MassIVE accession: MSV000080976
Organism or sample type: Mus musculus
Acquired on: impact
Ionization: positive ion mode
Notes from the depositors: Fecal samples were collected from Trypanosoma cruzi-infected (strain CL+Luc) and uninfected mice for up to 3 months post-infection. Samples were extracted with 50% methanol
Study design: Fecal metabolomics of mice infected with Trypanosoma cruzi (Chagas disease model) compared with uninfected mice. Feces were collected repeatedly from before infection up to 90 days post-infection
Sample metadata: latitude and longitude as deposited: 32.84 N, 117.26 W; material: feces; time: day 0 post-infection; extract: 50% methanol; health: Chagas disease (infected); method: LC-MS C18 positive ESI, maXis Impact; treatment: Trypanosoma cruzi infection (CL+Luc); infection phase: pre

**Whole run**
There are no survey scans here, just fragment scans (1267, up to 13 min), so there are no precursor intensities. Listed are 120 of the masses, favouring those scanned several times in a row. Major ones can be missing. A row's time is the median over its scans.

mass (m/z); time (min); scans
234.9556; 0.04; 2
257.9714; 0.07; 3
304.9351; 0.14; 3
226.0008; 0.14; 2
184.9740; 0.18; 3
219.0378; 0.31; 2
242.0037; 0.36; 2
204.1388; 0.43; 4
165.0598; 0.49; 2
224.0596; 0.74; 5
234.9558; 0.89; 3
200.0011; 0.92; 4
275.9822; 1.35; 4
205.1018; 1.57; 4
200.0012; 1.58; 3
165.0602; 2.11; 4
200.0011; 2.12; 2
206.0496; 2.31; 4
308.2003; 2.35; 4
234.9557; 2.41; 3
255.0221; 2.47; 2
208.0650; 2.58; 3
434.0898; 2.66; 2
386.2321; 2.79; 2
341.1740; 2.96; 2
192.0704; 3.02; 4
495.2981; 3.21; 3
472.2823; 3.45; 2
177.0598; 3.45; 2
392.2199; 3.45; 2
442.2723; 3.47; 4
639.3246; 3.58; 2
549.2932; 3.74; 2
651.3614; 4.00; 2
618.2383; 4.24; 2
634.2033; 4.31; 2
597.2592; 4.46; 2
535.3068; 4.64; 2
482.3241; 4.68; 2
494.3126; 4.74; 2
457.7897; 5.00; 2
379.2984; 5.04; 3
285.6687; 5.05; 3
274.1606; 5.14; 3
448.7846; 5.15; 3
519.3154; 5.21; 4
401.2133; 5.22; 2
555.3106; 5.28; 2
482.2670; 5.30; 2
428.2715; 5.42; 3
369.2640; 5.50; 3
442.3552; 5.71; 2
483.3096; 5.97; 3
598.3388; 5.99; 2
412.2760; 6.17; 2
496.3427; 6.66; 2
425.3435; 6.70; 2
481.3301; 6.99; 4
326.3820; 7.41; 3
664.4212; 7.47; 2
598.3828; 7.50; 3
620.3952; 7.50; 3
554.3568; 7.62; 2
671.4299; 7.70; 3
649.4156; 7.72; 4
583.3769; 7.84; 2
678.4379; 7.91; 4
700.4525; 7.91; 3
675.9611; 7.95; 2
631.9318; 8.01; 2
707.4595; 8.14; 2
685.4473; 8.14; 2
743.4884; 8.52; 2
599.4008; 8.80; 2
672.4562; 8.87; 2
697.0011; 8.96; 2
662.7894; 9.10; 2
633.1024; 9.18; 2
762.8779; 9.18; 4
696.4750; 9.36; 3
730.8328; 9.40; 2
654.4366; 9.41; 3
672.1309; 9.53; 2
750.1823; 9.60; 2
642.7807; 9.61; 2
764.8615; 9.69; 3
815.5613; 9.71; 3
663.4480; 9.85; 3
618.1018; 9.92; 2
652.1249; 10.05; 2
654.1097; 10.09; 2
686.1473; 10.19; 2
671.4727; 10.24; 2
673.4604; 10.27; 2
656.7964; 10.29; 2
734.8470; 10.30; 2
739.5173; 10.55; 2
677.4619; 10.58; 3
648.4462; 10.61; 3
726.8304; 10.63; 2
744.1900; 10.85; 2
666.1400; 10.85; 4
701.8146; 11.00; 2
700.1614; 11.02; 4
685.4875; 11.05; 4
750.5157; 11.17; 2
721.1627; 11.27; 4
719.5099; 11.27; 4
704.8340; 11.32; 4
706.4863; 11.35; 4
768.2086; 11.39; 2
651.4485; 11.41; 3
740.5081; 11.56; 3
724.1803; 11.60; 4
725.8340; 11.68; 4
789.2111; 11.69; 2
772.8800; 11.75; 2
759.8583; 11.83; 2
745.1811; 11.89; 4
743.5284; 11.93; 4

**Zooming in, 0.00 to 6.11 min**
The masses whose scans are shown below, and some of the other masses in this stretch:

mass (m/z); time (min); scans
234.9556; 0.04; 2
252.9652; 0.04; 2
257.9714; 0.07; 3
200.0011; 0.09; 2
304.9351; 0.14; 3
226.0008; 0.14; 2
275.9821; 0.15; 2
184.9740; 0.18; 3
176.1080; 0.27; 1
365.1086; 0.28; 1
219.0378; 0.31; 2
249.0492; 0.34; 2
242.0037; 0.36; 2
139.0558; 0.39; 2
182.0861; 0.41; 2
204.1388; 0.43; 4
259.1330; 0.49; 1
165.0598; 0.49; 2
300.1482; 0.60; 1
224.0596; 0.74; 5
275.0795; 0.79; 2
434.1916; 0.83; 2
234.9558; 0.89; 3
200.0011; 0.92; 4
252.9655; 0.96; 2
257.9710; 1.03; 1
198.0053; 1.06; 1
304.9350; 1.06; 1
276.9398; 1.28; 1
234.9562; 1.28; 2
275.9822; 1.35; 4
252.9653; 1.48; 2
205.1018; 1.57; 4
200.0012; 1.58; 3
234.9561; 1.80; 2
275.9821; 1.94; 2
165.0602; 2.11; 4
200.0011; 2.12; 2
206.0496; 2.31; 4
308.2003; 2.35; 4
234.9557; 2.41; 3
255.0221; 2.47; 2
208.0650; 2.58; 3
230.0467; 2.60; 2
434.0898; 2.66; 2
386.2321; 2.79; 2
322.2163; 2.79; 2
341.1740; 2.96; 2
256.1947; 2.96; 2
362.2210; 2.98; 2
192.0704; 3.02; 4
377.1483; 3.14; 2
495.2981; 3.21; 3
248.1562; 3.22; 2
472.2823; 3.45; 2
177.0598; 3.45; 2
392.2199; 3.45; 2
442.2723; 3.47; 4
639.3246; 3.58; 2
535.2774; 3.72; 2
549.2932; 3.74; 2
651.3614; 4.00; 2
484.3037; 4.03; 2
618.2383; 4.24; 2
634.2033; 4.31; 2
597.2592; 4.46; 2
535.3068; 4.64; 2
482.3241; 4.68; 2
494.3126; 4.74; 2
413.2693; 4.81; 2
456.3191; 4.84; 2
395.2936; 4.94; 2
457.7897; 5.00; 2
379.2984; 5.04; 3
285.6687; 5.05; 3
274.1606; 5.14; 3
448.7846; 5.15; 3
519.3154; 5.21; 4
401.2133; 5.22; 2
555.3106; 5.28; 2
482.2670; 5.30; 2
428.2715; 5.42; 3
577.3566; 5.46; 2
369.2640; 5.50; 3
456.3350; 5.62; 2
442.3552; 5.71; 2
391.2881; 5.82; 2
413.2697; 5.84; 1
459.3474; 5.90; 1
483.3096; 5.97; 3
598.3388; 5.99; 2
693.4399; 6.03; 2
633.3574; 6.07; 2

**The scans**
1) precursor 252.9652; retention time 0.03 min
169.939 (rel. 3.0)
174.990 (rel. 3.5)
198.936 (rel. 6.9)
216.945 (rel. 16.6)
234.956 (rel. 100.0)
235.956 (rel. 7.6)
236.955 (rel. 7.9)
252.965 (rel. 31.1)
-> Likely inorganic or metal-containing ion. (p = 0.80)

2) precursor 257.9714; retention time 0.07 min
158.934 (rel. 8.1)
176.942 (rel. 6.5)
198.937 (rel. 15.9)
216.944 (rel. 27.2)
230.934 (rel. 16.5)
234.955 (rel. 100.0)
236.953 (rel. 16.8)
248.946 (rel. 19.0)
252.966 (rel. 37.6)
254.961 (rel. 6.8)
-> Likely inorganic or metal-containing ion. (p = 0.80)

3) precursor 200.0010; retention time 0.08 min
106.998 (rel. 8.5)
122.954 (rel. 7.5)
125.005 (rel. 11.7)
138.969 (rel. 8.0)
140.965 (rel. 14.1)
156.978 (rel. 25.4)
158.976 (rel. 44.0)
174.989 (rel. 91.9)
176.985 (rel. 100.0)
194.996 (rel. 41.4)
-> Likely inorganic or metal-containing ion. (p = 0.80)

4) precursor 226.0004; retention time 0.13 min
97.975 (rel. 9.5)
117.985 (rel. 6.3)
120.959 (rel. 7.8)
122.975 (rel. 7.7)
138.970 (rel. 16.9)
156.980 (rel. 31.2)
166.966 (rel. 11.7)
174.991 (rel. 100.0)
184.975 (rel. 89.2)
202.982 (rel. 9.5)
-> Likely inorganic or metal-containing ion. (p = 0.80)

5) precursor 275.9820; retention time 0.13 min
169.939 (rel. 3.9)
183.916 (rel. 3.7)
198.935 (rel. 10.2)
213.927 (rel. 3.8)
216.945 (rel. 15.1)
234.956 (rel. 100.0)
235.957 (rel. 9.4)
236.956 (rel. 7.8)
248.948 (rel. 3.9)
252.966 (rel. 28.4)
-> Likely inorganic or metal-containing ion. (p = 0.80)

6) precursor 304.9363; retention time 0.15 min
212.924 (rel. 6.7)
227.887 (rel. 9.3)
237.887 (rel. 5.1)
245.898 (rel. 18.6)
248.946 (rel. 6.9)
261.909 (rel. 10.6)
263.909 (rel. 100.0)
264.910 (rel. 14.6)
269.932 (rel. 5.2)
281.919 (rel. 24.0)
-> Likely inorganic or metal-containing ion. (p = 0.80)

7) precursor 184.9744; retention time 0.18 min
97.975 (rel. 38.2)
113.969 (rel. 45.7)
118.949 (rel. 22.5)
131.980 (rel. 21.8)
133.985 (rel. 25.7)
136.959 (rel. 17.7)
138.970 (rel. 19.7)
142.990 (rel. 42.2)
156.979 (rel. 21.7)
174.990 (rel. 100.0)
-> Likely inorganic or metal-containing ion. (p = 0.80)

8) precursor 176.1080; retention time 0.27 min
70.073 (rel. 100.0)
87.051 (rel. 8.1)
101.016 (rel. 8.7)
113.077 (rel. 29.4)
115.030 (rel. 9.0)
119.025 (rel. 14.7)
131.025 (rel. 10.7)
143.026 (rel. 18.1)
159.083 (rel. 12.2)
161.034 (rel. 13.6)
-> Tentative composition C11H14NO+. This ion alone may not settle the call. Some main peaks are unassigned, so the spectrum may be mixed.

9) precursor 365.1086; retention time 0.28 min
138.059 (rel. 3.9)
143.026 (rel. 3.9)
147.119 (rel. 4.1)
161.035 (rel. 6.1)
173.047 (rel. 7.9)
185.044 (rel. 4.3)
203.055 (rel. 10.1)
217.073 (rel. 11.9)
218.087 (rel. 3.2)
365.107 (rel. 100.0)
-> Tentative composition C12H22NaO11+. A better scan would help confirm this. (p = 0.78).
Peaks: 365.107 C12H22NaO11+ (precursor); 217.073 C9H13O6+; 203.055 C6H12NaO6+; 185.044 C6H10NaO5+; 173.047 C7H9O5+

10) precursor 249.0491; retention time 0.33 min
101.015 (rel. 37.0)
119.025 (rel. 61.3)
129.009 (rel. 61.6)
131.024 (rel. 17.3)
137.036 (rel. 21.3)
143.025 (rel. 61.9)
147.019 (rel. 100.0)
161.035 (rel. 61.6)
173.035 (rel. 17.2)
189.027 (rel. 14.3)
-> Reads as calcium adduct ion (CaC11H14N2Cl+). (p = 0.58)

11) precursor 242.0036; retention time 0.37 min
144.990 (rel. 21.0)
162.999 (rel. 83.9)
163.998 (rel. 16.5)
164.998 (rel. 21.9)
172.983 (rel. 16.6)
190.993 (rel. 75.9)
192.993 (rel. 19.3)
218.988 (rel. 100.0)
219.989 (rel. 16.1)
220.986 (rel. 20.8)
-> Likely inorganic or metal-containing ion. (p = 0.80)

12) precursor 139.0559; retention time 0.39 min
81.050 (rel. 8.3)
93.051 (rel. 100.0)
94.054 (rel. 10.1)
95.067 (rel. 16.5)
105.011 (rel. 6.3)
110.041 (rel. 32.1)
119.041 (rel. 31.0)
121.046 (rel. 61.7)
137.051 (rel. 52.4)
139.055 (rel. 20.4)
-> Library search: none. Formula: undetermined. Mass differences fit H2O to 121.046, CH2O2 to 93.051.

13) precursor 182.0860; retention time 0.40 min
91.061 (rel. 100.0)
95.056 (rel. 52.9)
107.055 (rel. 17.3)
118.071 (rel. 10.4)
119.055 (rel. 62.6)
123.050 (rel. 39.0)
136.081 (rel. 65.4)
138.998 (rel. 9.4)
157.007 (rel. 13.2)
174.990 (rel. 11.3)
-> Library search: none. Formula: undetermined. Mass differences fit CH2O2 to 136.081, CH2O2 + H2O to 118.071.

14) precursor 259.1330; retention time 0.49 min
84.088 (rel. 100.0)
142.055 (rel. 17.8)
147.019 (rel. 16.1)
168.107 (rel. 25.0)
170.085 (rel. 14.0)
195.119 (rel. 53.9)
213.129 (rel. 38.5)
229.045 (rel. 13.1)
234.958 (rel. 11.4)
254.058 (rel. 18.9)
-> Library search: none. Formula: undetermined. Mass differences fit CH2O2 to 213.129.

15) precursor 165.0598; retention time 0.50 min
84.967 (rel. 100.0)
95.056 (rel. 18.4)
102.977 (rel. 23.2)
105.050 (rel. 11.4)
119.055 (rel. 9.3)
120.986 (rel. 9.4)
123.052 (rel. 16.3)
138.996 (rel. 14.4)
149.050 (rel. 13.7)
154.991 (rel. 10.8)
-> Likely inorganic or metal-containing ion. A better scan would help confirm this. (p = 0.63)

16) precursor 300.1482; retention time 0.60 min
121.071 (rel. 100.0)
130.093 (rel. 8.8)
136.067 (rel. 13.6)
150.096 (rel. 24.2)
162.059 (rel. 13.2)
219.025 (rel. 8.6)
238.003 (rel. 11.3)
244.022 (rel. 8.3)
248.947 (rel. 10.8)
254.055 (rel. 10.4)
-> Tentative composition C14H22NO6+. A better scan would help confirm this.

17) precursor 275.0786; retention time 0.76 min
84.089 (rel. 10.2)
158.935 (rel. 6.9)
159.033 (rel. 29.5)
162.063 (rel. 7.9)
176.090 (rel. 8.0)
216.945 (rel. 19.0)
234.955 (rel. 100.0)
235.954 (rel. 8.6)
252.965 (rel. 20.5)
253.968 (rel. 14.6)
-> Composition C10H12N4NaO4+; not identified further. A better scan would help confirm this. Some main peaks are unassigned, so the spectrum may be mixed.

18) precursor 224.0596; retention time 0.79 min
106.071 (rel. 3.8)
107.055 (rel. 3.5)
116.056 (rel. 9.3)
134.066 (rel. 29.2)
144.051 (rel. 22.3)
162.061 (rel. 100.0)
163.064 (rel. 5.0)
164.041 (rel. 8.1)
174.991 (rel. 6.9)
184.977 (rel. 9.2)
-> Tentative composition C7H14NO5S+. This ion alone may not settle the call. (p = 0.70).
Peaks: 162.061 C6H12NO2S+

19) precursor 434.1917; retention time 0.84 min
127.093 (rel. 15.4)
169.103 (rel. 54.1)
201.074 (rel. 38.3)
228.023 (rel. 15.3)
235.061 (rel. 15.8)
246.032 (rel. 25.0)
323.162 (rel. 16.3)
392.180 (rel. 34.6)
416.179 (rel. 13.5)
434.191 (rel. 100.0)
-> Ion C17H32N5O4S2+, likely [M+H]+ of C17H31N5O4S2; structure open. A better scan would help confirm this. (p = 0.80).
Peaks: 434.191 C17H32N5O4S2+ (precursor); 416.179 C17H30N5O3S2+; 392.180 C15H30N5O3S2+; 201.074 C13H13S+; 169.103 C13H13+

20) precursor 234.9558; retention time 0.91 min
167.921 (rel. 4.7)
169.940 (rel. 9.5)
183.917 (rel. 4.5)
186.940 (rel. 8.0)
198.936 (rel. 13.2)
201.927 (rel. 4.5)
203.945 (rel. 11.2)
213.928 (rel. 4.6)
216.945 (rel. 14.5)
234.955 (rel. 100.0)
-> Likely inorganic or metal-containing ion. (p = 0.80)

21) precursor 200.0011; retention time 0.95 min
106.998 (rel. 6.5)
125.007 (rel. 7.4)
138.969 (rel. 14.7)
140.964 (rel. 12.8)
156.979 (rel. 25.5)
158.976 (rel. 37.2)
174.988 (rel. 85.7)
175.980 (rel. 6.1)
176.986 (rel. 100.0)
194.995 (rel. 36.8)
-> Likely inorganic or metal-containing ion. (p = 0.80)

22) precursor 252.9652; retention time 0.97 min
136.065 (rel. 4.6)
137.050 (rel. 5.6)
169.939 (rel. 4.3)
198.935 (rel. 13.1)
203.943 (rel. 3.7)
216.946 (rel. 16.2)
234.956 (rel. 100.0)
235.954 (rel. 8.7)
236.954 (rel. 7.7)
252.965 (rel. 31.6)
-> Likely inorganic or metal-containing ion. (p = 0.80)

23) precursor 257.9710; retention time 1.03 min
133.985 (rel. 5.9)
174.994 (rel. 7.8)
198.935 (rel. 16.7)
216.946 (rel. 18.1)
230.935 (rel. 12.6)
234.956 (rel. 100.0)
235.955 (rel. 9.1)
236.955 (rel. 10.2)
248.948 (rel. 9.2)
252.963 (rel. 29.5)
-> Likely inorganic or metal-containing ion. (p = 0.80)

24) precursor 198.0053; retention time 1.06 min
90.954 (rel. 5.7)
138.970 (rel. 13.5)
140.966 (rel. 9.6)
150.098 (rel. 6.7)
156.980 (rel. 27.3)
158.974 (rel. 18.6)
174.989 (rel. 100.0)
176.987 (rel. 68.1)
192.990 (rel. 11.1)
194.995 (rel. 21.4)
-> Likely inorganic or metal-containing ion. (p = 0.80)

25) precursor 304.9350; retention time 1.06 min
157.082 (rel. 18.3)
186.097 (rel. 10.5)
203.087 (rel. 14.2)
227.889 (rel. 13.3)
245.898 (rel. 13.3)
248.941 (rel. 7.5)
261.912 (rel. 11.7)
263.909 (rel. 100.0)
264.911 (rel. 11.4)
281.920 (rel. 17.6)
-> Likely inorganic or metal-containing ion. (p = 0.80)

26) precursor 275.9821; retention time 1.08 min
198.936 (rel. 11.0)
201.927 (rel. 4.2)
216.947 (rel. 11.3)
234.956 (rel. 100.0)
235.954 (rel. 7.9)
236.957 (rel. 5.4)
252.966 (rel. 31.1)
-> Likely inorganic or metal-containing ion. (p = 0.80)

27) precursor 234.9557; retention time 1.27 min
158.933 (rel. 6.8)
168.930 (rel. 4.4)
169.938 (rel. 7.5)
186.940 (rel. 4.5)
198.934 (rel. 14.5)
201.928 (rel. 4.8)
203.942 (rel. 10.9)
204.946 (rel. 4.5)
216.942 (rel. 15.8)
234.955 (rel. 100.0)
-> Likely inorganic or metal-containing ion. (p = 0.80)

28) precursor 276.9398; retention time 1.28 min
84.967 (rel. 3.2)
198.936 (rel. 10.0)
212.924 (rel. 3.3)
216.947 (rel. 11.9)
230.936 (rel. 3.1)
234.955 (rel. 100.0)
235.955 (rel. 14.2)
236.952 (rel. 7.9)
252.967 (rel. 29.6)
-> Likely inorganic or metal-containing ion. (p = 0.80)

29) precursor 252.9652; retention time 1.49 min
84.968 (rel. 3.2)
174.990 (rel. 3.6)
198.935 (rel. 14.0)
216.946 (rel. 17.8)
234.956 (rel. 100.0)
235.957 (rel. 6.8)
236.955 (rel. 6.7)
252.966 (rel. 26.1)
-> Likely inorganic or metal-containing ion. (p = 0.80)

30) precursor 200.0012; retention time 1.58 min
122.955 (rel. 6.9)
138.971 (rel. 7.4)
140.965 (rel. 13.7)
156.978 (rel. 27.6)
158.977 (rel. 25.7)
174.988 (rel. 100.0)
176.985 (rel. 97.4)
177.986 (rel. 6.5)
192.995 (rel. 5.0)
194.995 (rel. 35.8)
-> Likely inorganic or metal-containing ion. (p = 0.80)

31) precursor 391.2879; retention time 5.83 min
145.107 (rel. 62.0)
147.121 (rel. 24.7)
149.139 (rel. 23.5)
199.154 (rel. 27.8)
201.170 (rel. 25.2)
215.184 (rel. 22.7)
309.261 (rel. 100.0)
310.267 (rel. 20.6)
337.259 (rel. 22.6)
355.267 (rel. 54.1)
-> Composition C24H39O4+; not identified further. A better scan would help confirm this. Some main peaks are unassigned, so the spectrum may be mixed.

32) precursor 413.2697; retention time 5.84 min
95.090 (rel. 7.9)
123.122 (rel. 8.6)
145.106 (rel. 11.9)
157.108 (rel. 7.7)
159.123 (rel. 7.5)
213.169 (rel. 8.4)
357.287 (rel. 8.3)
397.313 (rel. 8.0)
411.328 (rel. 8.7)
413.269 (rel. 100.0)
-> Tentative composition C24H38NaO4+.

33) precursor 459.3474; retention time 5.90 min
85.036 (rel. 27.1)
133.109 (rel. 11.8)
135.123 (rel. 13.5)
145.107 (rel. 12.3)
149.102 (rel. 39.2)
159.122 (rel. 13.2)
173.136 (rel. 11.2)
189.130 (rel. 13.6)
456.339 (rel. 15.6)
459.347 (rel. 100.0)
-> Tentative composition C29H47O4+. A better scan would help confirm this. Some main peaks are unassigned, so the spectrum may be mixed.

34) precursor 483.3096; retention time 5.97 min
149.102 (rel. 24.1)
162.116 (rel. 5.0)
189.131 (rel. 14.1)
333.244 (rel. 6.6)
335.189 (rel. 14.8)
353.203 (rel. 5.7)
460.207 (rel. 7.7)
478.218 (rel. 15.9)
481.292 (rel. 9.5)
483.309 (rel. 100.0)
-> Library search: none. Formula: undetermined.

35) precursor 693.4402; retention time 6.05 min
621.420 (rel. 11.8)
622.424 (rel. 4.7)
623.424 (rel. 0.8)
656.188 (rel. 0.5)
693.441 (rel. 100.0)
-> Ion C33H66NaO13+, likely [M+Na]+ of C33H66O13; structure open. This ion alone may not settle the call. (p = 0.86)

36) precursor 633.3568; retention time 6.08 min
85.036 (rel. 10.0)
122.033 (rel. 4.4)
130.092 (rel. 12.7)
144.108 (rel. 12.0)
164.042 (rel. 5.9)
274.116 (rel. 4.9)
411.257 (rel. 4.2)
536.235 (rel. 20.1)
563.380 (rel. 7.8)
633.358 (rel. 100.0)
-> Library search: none. Formula: undetermined.

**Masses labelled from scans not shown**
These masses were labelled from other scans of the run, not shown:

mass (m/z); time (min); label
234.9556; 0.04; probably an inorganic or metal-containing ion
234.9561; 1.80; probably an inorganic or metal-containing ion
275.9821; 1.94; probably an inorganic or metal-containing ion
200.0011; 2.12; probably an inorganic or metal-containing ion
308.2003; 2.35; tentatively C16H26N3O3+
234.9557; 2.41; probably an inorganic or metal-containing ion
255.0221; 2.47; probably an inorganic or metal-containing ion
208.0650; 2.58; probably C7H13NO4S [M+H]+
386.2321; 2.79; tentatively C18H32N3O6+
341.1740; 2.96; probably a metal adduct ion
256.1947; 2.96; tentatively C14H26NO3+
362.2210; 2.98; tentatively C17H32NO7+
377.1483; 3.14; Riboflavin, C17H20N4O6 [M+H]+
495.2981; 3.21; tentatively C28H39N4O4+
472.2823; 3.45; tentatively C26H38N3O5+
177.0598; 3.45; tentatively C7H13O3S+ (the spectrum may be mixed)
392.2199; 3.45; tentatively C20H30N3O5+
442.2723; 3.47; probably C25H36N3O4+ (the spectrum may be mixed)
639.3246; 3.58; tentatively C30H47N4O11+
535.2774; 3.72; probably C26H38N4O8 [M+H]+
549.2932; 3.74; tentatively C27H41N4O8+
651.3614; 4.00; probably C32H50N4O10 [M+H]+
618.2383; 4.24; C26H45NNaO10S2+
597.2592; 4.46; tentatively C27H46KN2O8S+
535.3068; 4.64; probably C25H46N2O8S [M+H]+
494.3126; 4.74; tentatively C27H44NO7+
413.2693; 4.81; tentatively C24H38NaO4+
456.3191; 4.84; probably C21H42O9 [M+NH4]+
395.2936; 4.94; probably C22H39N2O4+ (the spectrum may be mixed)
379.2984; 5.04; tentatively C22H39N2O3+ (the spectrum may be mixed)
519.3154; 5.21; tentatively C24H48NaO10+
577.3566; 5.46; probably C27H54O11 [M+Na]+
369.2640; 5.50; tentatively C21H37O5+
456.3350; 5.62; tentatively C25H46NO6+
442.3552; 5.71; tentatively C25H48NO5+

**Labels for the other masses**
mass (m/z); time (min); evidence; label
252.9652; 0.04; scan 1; probably an inorganic or metal-containing ion
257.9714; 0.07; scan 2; probably an inorganic or metal-containing ion
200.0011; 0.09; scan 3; probably an inorganic or metal-containing ion
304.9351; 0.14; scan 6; probably an inorganic or metal-containing ion
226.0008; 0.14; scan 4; probably an inorganic or metal-containing ion
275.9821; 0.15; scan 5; probably an inorganic or metal-containing ion
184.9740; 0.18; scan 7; probably an inorganic or metal-containing ion
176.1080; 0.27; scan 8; tentatively C11H14NO+ (the spectrum may be mixed)
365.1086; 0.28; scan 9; tentatively C12H22NaO11+
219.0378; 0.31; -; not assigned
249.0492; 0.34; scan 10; probably a calcium adduct ion
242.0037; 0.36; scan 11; probably an inorganic or metal-containing ion
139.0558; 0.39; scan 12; not assigned
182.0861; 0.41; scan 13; not assigned
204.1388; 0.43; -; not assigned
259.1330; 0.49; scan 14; not assigned
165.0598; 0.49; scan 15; probably an inorganic or metal-containing ion
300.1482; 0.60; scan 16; tentatively C14H22NO6+
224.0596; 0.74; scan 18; tentatively C7H14NO5S+
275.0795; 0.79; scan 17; probably C10H12N4NaO4+ (the spectrum may be mixed)
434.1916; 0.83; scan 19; probably C17H31N5O4S2 [M+H]+
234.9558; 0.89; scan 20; probably an inorganic or metal-containing ion
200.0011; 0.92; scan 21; probably an inorganic or metal-containing ion
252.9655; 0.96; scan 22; probably an inorganic or metal-containing ion
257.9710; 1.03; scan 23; probably an inorganic or metal-containing ion
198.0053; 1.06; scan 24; probably an inorganic or metal-containing ion
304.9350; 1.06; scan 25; probably an inorganic or metal-containing ion
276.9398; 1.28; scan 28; probably an inorganic or metal-containing ion
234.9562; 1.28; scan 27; probably an inorganic or metal-containing ion
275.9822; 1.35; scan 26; probably an inorganic or metal-containing ion
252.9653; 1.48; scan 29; probably an inorganic or metal-containing ion
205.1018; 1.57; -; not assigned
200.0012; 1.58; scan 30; probably an inorganic or metal-containing ion
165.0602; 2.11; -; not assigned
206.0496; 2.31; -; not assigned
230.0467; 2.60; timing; probably [M+Na]+ of the molecule that gives 208.0650 (C7H13NO4S)
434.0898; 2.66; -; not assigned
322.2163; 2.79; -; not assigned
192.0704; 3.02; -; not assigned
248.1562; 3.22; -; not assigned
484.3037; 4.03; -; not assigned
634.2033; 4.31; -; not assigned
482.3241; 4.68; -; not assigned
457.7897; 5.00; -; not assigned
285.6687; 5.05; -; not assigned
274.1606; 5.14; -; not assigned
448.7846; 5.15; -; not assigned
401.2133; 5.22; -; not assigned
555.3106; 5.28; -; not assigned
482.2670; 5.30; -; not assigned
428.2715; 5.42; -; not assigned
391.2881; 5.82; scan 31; probably C24H39O4+ (the spectrum may be mixed)
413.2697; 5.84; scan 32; tentatively C24H38NaO4+
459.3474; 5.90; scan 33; tentatively C29H47O4+ (the spectrum may be mixed)
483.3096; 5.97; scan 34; not assigned
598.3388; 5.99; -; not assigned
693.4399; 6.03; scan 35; probably C33H66O13 [M+Na]+
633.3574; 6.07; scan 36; not assigned

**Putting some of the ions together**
- At 2.58 min, 2 masses probably come from one molecule, C7H13NO4S: 208.0650 [M+H]+ and 230.0467 [M+Na]+.